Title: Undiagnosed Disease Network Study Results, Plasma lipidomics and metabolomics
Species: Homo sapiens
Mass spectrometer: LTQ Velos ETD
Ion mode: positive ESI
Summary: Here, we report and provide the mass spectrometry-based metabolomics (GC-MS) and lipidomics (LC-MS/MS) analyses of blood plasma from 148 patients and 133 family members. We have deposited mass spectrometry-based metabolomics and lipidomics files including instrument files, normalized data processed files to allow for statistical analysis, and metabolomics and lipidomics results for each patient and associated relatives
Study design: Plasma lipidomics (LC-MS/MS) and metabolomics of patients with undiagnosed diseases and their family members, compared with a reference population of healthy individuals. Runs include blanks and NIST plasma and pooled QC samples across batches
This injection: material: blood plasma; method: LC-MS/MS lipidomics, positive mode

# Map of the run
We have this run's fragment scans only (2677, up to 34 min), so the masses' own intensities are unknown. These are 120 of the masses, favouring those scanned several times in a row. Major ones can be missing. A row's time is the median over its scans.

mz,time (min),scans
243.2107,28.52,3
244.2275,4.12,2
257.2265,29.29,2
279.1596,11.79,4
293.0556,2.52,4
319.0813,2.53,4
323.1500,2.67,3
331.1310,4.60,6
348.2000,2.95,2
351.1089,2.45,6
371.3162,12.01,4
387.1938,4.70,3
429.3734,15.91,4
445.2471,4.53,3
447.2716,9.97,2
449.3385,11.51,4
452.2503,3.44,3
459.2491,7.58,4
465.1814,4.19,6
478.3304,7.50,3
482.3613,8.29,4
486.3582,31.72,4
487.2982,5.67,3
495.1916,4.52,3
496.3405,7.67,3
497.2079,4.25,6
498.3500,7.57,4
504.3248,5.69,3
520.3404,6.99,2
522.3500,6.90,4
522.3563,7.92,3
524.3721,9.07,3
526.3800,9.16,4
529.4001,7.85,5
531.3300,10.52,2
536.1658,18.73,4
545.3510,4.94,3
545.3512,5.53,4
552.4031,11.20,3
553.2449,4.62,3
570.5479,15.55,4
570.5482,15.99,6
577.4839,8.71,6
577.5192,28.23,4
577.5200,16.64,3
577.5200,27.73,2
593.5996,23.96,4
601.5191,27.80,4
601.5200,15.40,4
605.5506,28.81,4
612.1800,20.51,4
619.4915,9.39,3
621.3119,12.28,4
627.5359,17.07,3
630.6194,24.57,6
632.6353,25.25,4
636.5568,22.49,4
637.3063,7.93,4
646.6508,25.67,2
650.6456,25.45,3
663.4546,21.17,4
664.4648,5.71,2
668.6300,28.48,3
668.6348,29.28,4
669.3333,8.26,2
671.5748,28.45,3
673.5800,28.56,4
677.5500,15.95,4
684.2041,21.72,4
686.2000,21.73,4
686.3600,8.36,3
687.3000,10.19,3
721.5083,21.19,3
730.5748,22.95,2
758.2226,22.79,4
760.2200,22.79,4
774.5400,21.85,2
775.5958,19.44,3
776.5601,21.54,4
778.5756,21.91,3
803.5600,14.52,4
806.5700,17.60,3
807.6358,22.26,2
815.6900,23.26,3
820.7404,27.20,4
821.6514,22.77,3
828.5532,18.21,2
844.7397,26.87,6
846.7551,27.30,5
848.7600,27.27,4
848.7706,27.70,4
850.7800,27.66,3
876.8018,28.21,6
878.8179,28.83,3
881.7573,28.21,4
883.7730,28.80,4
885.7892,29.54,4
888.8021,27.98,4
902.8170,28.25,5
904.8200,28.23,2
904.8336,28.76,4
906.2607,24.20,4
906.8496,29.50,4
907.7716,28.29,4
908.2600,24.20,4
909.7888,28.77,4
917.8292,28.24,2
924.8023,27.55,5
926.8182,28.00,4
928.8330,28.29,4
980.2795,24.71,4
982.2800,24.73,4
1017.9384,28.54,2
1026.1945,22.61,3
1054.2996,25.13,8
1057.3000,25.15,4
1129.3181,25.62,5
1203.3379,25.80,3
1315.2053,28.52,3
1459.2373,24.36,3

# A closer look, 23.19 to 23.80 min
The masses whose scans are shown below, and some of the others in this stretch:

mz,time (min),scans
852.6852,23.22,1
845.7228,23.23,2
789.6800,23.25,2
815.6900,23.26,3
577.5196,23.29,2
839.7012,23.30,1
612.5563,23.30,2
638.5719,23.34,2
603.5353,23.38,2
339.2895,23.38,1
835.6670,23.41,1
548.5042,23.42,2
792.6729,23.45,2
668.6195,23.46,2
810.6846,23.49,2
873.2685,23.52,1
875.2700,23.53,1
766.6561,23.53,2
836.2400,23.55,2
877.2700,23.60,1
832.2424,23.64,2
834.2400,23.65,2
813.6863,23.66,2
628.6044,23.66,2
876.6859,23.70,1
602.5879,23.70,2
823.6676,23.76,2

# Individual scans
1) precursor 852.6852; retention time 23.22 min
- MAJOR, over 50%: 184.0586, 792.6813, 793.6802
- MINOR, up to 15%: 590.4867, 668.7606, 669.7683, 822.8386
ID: Ion formula probably C50H95NO7P+. This scan alone may not settle the call.

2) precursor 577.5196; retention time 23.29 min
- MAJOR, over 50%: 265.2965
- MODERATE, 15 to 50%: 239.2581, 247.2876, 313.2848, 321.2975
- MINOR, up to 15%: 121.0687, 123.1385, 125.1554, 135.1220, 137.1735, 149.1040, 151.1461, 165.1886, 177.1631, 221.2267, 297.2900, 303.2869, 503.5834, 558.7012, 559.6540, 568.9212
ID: Ion formula C37H69O4+; adduct and structure open. This scan alone may not settle the call.

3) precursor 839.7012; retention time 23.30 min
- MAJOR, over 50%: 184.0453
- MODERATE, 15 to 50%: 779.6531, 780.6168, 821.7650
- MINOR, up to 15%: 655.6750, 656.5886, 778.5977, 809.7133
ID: Ion formula probably C49H96N2O6P+. This scan alone may not settle the call.

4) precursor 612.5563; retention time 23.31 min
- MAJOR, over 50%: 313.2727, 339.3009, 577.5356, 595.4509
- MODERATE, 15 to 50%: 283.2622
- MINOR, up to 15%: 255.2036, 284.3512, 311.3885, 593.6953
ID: Ion formula C37H74NO5+; adduct and structure open.

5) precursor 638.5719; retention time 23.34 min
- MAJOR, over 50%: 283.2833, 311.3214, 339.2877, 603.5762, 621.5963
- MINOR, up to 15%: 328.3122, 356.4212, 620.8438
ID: Ion formula probably C39H76NO5+. Much of the strong signal is not assigned to this ion.

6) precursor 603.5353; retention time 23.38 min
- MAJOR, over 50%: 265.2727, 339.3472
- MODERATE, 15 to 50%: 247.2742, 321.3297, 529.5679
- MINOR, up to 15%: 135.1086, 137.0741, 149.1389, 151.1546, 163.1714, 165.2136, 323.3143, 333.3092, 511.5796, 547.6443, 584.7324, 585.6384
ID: Ion formula C39H71O4+; adduct and structure open. This scan alone may not settle the call.

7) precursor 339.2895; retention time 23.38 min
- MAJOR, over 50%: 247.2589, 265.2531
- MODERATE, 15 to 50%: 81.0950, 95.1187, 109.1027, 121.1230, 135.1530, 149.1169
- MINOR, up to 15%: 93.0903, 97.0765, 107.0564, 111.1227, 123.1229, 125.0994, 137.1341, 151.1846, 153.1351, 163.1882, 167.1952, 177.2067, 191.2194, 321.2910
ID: C21H39O3+; most likely C21H38O3 as [M+H]+. No structure assigned.

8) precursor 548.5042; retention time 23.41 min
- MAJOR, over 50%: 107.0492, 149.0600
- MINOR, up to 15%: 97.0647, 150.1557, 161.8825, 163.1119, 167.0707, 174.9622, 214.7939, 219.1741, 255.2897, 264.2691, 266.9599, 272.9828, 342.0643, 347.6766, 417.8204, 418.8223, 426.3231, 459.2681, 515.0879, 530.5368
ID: Likely Irganox 1076, CCCCCCCCCCCCCCCCCCOC(=O)CCc1cc(C(C)(C)C)c(O)c(C(C)(C)C)c1 or a close isomer (C35H62O3, [M+NH4]+).
Assigned peaks:
- m/z 107.0492 C7H7O+
- m/z 149.0600 C9H9O2+
- m/z 163.1119 C11H15O+
- m/z 167.0707 C9H11O3+
- m/z 219.1741 C15H23O+

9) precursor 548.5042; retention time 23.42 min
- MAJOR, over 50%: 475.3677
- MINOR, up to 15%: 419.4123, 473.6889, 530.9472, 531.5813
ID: Ion formula C35H66NO3+; adduct and structure open. This scan alone may not settle the call. Much of the strong signal is not assigned to this ion.

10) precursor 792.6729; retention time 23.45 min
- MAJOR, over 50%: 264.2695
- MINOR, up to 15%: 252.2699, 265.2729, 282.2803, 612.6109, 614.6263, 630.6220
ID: Likely the lipid HexCer 42:2;O2 (C48H91NO8, [M+H-H2O]+).
Assigned peaks:
- m/z 252.2699 C17H34N+
- m/z 264.2695 C18H34N+
- m/z 282.2803 C18H36NO+
- m/z 614.6263 C42H80NO+ loss of C6H10O6

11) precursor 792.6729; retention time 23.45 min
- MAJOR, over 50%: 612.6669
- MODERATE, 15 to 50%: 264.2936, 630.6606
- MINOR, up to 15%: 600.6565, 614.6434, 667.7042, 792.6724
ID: Ion formula C48H90NO7+; adduct and structure open. This scan alone may not settle the call.

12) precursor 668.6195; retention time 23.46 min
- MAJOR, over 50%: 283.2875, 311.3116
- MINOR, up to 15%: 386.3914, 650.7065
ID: Ion formula probably C41H82NO5+. This scan alone may not settle the call.

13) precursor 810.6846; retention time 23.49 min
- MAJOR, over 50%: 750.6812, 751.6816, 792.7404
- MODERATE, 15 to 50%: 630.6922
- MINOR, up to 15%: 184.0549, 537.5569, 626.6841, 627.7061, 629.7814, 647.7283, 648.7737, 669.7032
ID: Ion formula probably C48H92NO8+. This scan alone may not settle the call.

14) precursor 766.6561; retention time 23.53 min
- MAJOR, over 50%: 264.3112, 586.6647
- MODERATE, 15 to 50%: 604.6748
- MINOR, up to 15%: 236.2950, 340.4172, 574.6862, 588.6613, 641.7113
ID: Ion formula C46H88NO7+; adduct and structure open. This scan alone may not settle the call.

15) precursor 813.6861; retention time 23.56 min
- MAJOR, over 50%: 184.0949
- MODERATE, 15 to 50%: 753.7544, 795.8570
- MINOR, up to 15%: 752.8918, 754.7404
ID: Ion formula probably C47H94N2O6P+. This scan alone may not settle the call.

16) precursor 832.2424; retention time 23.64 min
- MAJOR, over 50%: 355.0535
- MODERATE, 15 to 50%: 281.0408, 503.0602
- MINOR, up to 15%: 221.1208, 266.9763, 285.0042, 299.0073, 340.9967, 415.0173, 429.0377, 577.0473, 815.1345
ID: Reads as siloxane background ion. This scan alone may not settle the call.

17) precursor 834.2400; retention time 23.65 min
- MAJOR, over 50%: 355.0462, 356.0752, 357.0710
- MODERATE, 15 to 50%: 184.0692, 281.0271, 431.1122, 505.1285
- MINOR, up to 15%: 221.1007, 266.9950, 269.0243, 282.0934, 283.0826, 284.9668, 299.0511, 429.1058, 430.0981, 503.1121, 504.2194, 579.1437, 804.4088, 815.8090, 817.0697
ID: Reads as siloxane background ion. This scan alone may not settle the call.

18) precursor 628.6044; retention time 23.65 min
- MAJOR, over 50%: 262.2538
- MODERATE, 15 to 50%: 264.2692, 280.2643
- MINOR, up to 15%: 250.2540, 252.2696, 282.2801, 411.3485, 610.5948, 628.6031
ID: Ion formula C42H78NO2+; adduct and structure open.
Assigned peaks:
- m/z 250.2540 C17H32N+
- m/z 262.2538 C18H32N+
- m/z 264.2692 C18H34N+
- m/z 280.2643 C18H34NO+
- m/z 282.2801 C18H36NO+
- m/z 628.6031 precursor

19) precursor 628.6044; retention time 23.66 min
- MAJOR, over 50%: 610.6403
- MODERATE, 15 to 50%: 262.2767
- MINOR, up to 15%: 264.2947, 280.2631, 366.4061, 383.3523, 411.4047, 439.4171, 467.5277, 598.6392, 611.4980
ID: Ion formula C42H78NO2+; adduct and structure open. This scan alone may not settle the call. Much of the strong signal is not assigned to this ion.

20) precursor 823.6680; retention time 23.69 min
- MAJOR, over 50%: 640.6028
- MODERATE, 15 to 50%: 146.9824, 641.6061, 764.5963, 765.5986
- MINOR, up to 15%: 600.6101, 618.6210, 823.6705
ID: C46H93N2NaO6P+; most likely C46H93N2O6P as [M+Na]+. No structure assigned. Class: Sphingolipids.
Assigned peaks:
- m/z 146.9824 C2H5NaO4P+
- m/z 764.5963 C43H84NNaO6P+ loss of C3H9N
- m/z 823.6705 precursor

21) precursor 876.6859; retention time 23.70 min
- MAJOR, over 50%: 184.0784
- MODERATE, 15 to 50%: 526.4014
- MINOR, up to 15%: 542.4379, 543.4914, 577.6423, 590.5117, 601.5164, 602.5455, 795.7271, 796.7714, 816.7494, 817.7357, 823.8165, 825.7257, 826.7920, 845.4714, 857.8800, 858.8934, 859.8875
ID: Ion formula probably C52H95NO7P+.

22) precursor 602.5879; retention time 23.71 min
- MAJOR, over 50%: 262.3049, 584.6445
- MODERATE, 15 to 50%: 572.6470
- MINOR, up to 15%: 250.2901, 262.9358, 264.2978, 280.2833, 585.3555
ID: Ion formula C40H76NO2+; adduct and structure open. This scan alone may not settle the call. Much of the strong signal is not assigned to this ion.

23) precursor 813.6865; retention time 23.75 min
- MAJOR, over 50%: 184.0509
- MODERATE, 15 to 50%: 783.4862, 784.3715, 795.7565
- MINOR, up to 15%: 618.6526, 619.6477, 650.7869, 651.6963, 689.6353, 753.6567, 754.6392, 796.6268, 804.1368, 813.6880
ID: Likely the lipid SM 42:2;O2 (C47H93N2O6P, [M+H]+). This scan alone may not settle the call.
Assigned peaks:
- m/z 753.6567 C46H90O5P+ loss of CH4N2O
- m/z 813.6880 precursor

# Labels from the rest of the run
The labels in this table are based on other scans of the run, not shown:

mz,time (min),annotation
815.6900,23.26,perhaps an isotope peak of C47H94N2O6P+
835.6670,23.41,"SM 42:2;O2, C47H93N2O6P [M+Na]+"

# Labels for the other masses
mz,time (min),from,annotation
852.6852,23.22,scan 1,tentatively C50H95NO7P+
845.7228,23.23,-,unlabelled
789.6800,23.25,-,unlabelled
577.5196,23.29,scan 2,probably C37H69O4+
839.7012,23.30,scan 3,tentatively C49H96N2O6P+
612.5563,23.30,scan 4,probably C37H74NO5+
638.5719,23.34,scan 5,tentatively C39H76NO5+ (the spectrum may be mixed)
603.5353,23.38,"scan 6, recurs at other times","probably C39H71O4+ (perhaps background, or a peak's tail)"
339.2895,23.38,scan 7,probably C21H38O3 [M+H]+
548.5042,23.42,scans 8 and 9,"likely Irganox 1076 or an isomer, C35H62O3 [M+NH4]+, usually a lab contaminant"
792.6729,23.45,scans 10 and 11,"likely HexCer 42:2;O2, C48H91NO8 [M+H-H2O]+"
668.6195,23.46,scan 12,tentatively C41H82NO5+
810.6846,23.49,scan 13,tentatively C48H92NO8+
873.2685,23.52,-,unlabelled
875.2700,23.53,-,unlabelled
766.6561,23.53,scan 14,probably C46H88NO7+
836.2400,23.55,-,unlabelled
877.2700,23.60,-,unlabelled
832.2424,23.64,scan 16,probably a siloxane background ion
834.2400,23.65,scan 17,probably a siloxane background ion
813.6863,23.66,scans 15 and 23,"likely SM 42:2;O2, C47H93N2O6P [M+H]+"
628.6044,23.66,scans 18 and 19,C42H78NO2+
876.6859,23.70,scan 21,tentatively C52H95NO7P+
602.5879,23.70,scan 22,probably C40H76NO2+ (the spectrum may be mixed)
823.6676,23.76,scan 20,probably C46H93N2O6P [M+Na]+